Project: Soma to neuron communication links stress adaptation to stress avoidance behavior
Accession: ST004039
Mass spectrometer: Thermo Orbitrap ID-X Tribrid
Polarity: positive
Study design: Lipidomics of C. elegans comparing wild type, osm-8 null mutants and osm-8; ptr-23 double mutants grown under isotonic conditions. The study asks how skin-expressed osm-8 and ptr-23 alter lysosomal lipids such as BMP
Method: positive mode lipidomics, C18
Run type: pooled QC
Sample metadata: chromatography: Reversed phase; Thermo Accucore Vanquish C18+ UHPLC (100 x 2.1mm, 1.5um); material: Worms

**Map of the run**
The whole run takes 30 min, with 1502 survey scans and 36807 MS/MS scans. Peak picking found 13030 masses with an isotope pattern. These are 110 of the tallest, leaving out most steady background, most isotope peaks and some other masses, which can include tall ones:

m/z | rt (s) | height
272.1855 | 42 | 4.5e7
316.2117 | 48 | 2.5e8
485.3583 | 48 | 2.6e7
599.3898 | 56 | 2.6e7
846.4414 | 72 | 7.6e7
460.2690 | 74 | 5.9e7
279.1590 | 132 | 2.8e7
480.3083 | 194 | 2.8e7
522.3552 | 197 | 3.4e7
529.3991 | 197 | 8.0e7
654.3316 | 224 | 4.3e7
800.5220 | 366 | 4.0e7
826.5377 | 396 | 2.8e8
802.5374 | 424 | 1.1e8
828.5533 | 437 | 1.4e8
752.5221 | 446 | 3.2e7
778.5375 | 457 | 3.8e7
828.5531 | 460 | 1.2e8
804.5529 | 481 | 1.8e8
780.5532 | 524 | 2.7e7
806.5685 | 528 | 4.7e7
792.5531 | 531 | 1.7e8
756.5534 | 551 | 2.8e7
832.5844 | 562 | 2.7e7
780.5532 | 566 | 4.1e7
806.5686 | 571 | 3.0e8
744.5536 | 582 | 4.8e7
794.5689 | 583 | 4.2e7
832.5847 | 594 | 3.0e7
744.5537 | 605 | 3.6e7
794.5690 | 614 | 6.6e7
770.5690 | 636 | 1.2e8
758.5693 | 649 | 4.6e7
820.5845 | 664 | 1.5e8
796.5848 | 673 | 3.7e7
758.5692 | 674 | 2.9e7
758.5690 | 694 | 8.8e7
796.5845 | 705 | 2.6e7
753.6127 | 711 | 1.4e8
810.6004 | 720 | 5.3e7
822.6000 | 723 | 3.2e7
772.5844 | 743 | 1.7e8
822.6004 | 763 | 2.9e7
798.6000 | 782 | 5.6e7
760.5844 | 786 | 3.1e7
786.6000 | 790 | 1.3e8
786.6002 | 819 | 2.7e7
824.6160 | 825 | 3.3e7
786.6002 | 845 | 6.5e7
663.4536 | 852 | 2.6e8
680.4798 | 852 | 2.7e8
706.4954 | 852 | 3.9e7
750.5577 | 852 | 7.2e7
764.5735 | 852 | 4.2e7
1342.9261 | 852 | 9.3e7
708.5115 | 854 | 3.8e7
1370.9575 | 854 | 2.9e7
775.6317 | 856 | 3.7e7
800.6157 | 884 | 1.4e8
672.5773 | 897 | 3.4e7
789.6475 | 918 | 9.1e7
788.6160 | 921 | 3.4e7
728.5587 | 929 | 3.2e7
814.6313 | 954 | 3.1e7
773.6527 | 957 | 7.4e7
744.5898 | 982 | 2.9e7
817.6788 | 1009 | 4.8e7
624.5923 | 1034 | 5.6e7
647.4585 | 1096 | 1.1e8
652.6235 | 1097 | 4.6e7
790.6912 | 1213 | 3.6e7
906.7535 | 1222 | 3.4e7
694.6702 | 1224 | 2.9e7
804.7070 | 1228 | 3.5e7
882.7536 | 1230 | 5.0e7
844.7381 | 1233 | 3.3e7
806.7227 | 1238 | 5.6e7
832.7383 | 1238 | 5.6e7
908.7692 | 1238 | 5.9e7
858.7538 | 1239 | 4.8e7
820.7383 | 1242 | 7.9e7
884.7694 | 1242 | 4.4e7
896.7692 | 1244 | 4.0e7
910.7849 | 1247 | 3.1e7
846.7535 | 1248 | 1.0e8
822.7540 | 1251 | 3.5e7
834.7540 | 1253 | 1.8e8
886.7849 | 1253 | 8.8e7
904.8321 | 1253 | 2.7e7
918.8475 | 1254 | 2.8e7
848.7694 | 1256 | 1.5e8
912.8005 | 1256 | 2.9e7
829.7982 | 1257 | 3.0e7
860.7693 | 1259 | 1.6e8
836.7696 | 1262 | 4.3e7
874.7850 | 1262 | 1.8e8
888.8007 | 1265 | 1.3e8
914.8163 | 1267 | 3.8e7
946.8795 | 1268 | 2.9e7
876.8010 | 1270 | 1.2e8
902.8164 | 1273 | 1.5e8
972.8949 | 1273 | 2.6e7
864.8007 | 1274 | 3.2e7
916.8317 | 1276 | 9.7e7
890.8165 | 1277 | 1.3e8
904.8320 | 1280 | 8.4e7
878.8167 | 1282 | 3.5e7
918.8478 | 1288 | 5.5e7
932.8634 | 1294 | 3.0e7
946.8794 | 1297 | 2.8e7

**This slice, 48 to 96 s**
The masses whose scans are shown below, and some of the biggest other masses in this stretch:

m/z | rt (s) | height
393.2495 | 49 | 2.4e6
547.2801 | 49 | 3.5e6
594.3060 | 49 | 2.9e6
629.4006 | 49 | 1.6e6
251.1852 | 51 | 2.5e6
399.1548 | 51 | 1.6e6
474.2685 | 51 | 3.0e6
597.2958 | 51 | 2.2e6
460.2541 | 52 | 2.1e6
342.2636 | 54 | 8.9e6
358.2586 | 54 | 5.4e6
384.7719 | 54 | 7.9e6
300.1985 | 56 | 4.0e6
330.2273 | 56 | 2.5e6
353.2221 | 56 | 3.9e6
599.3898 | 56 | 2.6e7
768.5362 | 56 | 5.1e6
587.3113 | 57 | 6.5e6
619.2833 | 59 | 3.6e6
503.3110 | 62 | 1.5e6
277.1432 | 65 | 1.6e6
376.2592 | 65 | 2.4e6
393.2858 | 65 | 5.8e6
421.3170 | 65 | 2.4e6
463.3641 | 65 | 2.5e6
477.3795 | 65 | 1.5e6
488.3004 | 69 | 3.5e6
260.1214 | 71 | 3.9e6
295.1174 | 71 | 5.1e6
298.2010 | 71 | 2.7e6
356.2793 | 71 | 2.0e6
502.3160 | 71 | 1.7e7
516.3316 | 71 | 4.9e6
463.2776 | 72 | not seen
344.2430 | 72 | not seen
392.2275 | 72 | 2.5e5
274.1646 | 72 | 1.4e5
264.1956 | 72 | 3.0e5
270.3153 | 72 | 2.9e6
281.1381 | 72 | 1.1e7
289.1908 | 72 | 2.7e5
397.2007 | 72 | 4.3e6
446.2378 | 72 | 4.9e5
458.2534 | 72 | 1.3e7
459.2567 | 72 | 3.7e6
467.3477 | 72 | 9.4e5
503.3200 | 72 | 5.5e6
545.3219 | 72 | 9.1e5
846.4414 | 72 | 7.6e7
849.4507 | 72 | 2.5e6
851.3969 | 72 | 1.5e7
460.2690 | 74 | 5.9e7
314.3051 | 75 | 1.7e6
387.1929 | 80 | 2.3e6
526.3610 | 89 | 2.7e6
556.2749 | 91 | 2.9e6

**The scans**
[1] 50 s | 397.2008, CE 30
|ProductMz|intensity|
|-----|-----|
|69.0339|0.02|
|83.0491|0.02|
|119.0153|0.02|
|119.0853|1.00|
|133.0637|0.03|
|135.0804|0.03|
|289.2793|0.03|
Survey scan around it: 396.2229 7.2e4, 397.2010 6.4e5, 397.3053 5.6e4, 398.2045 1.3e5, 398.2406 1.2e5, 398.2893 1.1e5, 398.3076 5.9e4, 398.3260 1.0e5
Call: The ion is C24H29O5+. Estimated probability 0.96.
Assigned peaks: 119.0853 C9H11+
Structure candidates for C24H30O6 [M+H-H2O]+, most likely first: Dimethyldibenzylidene sorbitol, Cc1ccc(C2OC3COC(c4ccc(C)c(C)c4)OC3C(C(O)CO)O2)cc1C: 21%; Cc1ccc(C)c(C2OC3COC(c4cc(C)ccc4C)OC3C(C(O)CO)O2)c1: 7%; other: 72%

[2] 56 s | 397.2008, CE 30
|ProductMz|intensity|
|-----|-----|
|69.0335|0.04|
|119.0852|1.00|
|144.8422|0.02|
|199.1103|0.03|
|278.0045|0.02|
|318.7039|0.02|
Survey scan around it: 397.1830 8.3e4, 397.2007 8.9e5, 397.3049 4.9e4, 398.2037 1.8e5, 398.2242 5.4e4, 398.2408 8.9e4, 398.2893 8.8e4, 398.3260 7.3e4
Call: The ion is C24H29O5+. Estimated probability 0.96.
Assigned peaks: 119.0852 C9H11+
Structure candidates for C24H30O6 [M+H-H2O]+, most likely first: Dimethyldibenzylidene sorbitol, Cc1ccc(C2OC3COC(c4ccc(C)c(C)c4)OC3C(C(O)CO)O2)cc1C: 21%; Cc1ccc(C)c(C2OC3COC(c4cc(C)ccc4C)OC3C(C(O)CO)O2)c1: 7%; other: 72%

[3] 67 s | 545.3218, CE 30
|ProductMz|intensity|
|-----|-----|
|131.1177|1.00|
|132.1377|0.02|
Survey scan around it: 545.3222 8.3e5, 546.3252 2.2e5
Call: Low-mass fragments fit 131.1177 C6H15N2O+. Formula candidates: C30H45N2O7+ 0.67; C22H49N4O9S+ 0.14. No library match.

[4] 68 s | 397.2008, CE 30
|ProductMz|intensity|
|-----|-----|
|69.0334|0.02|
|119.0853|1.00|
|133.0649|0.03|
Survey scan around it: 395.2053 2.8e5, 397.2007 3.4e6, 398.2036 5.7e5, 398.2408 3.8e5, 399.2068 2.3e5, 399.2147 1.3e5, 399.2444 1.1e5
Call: The ion is C24H29O5+. Estimated probability 0.96.
Assigned peaks: 119.0853 C9H11+

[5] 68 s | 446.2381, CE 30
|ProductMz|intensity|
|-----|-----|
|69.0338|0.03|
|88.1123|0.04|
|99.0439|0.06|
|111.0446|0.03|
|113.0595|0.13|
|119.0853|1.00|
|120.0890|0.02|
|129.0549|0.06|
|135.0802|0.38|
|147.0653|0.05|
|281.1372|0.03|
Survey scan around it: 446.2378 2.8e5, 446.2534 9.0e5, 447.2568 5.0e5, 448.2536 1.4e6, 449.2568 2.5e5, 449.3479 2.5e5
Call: Formula candidates: C21H36NO9+ 0.88. Top candidate: [M+NH4]+ of C21H32O9. If C21H36NO9+: peaks explained: 147.0653 C6H11O4+, 135.0802 C9H11O+, 129.0549 C6H9O3+, 119.0853 C9H11+, 113.0595 C6H9O2+, 99.0439 C5H7O2+. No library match. The spectrum may be mixed.

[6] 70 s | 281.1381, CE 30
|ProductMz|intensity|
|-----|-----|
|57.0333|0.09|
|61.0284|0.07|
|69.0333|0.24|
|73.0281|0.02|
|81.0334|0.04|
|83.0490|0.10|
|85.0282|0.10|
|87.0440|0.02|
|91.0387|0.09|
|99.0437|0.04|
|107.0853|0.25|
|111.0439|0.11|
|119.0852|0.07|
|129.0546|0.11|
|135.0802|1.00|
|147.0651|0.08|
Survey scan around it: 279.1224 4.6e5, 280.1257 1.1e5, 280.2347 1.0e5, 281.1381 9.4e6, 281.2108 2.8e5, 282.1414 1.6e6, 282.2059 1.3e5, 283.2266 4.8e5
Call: The ion is C15H21O5+. Estimated probability 1.00.
Assigned peaks: 57.0333 C3H5O+; 61.0284 C2H5O2+; 69.0333 C4H5O+; 83.0490 C5H7O+ loss of C10H14O4; 85.0282 C4H5O2+ loss of C11H16O3; 91.0387 C3H7O3+ loss of C12H14O2; 99.0437 C5H7O2+ loss of C10H14O3; 107.0853 C8H11+ loss of C7H10O5; 111.0439 C6H7O2+ loss of C9H14O3; 119.0852 C9H11+ loss of C6H10O5; 129.0546 C6H9O3+ loss of C9H12O2; 135.0802 C9H11O+ loss of C6H10O4; 147.0651 C6H11O4+ loss of C9H10O
Structure candidates for C15H22O6 [M+H-H2O]+, most likely first: Cc1ccc(C2OC(CO)C(O)C(C(O)CO)O2)cc1C: 27%; Cc1ccc(C2OCC(O)C(C(O)C(O)CO)O2)cc1C: 9%; Cc1ccc(C2OCC(O)C(C(O)C(O)CO)O2)c(C)c1: 7%; other: 57%

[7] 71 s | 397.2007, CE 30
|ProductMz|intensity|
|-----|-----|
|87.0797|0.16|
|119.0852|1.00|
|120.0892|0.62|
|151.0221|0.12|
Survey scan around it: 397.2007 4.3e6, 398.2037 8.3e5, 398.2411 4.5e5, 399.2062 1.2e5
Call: The ion is C24H29O5+. This scan alone may not settle the call. Estimated probability 0.94.
Assigned peaks: 87.0797 C5H11O+; 119.0852 C9H11+
Structure candidates for C24H30O6 [M+H-H2O]+, most likely first: Dimethyldibenzylidene sorbitol, Cc1ccc(C2OC3COC(c4ccc(C)c(C)c4)OC3C(C(O)CO)O2)cc1C: 17%; Cc1ccc(C)c(C2OC3COC(c4cc(C)ccc4C)OC3C(C(O)CO)O2)c1: 6%; other: 77%

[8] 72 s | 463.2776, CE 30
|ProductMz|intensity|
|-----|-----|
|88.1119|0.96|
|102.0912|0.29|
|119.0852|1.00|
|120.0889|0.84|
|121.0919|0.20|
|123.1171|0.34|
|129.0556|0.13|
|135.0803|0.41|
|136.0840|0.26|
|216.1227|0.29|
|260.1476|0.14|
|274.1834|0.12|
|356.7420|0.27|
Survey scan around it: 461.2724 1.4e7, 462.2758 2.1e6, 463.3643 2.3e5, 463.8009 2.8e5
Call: Low-mass fragments fit 135.0803 C9H11O+, 123.1171 C9H15+, 119.0852 C9H11+, 102.0912 C5H12NO+, 88.1119 C5H14N+. No confident formula. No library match.

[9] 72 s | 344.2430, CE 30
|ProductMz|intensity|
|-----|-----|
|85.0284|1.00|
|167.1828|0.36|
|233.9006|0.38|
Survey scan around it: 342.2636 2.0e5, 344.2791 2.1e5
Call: The ion is C18H34NO5+. Estimated probability 0.94.
Assigned peaks: 85.0284 C4H5O2+

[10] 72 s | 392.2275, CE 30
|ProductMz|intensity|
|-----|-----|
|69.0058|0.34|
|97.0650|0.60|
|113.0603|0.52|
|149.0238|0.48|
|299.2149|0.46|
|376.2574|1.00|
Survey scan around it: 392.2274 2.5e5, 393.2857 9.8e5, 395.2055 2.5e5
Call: Best ion formula, uncertain: C18H34NO8+. This scan alone may not settle the call.

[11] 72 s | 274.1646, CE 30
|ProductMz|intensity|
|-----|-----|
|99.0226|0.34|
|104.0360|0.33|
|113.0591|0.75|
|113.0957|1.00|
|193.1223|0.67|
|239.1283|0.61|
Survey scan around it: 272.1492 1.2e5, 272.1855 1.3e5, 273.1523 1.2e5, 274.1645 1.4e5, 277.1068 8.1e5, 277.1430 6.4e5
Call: Likely formula C13H20O5 ([M+NH4]+, ion C13H24NO5+). This scan alone may not settle the call. Estimated probability 0.91.
Assigned peaks: 113.0591 C6H9O2+ loss of C7H15NO3; 113.0957 C7H13O+ loss of C6H11NO4; 193.1223 C12H17O2+; 239.1283 C13H19O4+ loss of H2O + NH3

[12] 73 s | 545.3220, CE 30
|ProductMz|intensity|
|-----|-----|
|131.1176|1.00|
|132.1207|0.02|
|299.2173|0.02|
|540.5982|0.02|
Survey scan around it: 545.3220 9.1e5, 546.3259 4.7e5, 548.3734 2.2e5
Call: Low-mass fragments fit 131.1176 C6H15N2O+. Formula candidates: C30H45N2O7+ 0.19. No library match.

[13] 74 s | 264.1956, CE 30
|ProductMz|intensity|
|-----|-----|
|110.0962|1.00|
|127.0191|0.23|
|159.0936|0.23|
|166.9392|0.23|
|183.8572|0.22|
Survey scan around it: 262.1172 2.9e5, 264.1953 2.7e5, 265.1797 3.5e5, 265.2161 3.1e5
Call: The ion is C16H26NO2+. Estimated probability 0.93.
Assigned peaks: 110.0962 C7H12N+ loss of C9H14O2

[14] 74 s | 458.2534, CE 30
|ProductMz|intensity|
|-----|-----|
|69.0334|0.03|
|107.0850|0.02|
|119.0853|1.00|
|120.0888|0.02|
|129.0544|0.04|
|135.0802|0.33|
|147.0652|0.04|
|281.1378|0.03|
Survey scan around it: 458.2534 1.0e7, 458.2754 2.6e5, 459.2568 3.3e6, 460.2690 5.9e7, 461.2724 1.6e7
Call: Formula only (level 4): ion C26H36NO6+; adduct uncertain.
Assigned peaks: 119.0853 C9H11+; 135.0802 C9H11O+

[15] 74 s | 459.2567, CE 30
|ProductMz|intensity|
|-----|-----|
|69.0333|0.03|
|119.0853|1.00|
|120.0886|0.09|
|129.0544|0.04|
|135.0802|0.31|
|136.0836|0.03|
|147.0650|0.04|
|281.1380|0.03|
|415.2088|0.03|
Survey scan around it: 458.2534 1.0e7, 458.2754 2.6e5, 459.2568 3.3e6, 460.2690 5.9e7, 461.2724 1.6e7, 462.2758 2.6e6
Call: Low-mass fragments fit 135.0802 C9H11O+, 119.0853 C9H11+. No confident formula. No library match.

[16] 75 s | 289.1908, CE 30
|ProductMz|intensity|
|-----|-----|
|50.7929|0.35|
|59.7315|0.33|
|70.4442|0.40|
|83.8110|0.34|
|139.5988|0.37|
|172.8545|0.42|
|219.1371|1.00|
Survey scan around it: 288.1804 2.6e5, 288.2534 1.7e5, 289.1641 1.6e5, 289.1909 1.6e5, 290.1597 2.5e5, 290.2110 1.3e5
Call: Best ion formula, uncertain: C17H25N2O2+. This scan alone may not settle the call. Some main peaks are unassigned, so the spectrum may be mixed. The spectrum may be mixed.

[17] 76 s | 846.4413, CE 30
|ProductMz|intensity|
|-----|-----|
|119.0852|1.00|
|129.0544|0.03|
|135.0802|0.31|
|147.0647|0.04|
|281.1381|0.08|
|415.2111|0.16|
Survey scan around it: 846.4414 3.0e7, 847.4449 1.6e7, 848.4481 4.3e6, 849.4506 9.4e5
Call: Best ion formula, uncertain: C48H64NO12+. This ion alone may not settle the call. Estimated probability 0.70.
Assigned peaks: 119.0852 C9H11+; 135.0802 C9H11O+; 281.1381 C15H21O5+; 415.2111 C24H31O6+

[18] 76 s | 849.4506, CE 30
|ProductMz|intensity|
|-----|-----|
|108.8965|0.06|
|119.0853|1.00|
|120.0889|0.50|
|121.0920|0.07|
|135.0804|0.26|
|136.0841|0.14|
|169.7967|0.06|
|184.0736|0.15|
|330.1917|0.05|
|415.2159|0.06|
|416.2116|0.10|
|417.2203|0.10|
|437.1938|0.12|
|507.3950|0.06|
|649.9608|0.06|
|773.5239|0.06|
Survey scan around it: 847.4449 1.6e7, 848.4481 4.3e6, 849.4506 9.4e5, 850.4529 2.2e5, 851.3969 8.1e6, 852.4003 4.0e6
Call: Low-mass fragments fit 135.0804 C9H11O+, 119.0853 C9H11+. No confident formula. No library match.

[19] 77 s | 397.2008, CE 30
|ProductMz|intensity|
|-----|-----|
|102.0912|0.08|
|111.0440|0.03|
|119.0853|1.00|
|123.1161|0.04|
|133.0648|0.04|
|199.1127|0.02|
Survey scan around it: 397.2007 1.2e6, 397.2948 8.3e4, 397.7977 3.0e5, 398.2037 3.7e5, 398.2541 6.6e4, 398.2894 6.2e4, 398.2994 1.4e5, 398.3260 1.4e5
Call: The ion is C24H29O5+. Estimated probability 0.96.
Assigned peaks: 119.0853 C9H11+; 123.1161 C9H15+
Structure candidates for C24H30O6 [M+H-H2O]+, most likely first: Dimethyldibenzylidene sorbitol, Cc1ccc(C2OC3COC(c4ccc(C)c(C)c4)OC3C(C(O)CO)O2)cc1C: 21%; Cc1ccc(C)c(C2OC3COC(c4cc(C)ccc4C)OC3C(C(O)CO)O2)c1: 7%; other: 72%

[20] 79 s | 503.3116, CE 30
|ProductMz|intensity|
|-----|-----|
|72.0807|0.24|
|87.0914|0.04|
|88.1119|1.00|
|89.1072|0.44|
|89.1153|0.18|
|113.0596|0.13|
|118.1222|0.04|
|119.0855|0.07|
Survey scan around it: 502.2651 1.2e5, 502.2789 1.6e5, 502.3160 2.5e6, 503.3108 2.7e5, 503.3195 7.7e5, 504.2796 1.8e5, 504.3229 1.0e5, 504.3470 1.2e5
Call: Formula candidates: C28H43N2O6+ 0.84. If C28H43N2O6+: fragments: 119.0855 C9H11+, 113.0596 C6H9O2+, 89.1072 C4H13N2+, 88.1119 C5H14N+, 72.0807 C4H10N+. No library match. The spectrum may be mixed.

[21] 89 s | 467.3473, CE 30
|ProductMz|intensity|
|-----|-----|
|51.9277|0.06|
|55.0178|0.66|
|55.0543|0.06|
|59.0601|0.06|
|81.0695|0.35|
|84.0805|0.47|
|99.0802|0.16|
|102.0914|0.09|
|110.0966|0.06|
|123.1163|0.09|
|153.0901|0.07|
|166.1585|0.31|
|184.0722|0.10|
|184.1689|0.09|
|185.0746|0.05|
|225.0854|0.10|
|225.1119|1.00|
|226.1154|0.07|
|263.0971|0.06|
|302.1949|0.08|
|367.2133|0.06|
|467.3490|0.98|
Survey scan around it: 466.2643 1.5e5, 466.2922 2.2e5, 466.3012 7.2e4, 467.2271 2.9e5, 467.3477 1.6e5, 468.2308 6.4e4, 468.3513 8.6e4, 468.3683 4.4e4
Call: Formula candidates: C26H47N2O5+ 0.74. If C26H47N2O5+: fragments: 302.1949 C15H28NO5+, 225.1119 C12H17O4+, 184.1689 C11H22NO+, 166.1585 C11H20N+, 153.0901 C9H13O2+, 123.1163 C9H15+, 110.0966 C7H12N+, 102.0914 C5H12NO+, 99.0802 C6H11O+, 84.0805 C5H10N+, 81.0695 C6H9+, 59.0601 C2H7N2+, 55.0543 C4H7+, 55.0178 C3H3O+. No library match. The spectrum may be mixed.

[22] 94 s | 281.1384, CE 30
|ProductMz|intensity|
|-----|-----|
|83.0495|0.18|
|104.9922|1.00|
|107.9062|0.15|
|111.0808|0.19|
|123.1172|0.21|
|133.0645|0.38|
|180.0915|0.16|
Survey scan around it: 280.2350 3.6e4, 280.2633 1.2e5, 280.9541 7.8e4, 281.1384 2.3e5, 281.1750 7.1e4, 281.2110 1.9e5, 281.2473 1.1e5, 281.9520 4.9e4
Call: Best ion formula, uncertain: C15H21O5+. This scan alone may not settle the call. The spectrum may be mixed.

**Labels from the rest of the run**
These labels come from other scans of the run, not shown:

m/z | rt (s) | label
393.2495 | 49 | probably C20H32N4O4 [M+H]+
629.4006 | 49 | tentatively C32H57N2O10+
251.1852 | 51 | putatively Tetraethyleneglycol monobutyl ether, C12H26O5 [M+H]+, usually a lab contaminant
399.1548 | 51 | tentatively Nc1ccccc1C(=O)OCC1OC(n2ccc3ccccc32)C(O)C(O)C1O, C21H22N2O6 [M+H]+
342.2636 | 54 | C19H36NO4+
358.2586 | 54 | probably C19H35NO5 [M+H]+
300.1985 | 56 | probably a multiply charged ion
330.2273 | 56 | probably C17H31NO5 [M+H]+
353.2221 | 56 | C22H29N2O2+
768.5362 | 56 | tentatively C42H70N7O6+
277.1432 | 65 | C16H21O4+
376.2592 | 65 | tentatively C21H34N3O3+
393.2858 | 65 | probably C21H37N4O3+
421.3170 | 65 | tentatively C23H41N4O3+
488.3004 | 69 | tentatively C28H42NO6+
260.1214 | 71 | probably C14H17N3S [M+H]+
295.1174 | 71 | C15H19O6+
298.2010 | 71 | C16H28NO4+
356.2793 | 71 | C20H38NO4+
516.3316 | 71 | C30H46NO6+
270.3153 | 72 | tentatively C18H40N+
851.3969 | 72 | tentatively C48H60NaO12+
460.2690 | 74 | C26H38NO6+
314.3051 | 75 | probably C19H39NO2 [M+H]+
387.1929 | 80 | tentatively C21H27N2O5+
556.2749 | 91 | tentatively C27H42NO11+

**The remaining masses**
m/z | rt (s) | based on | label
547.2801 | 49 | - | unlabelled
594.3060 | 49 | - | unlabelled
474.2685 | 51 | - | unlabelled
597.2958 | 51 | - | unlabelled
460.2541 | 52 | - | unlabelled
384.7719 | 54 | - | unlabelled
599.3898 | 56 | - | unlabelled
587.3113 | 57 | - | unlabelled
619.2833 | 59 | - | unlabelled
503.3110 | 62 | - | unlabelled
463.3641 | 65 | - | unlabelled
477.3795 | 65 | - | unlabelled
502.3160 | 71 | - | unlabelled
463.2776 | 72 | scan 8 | unlabelled
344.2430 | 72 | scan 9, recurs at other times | C18H34NO5+ (not in the survey scan, so doubtful) (perhaps background, or a peak's tail)
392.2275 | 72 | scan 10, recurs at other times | tentatively C18H34NO8+ (perhaps background, or a peak's tail)
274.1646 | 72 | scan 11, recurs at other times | probably C13H20O5 [M+NH4]+ (perhaps background, or a peak's tail)
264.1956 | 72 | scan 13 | C16H26NO2+
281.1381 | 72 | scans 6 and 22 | C15H21O5+
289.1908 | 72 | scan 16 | tentatively C17H25N2O2+ (the spectrum may be mixed)
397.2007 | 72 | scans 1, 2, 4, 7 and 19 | C24H29O5+
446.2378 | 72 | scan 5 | unlabelled
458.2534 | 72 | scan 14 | C26H36NO6+
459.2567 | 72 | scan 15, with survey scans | probably an isotope peak of 458.2534
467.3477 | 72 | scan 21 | unlabelled
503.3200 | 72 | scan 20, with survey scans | probably an isotope peak of 502.3160
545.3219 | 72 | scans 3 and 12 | unlabelled
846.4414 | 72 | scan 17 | tentatively C48H64NO12+
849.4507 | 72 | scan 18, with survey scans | probably an isotope peak of 846.4414
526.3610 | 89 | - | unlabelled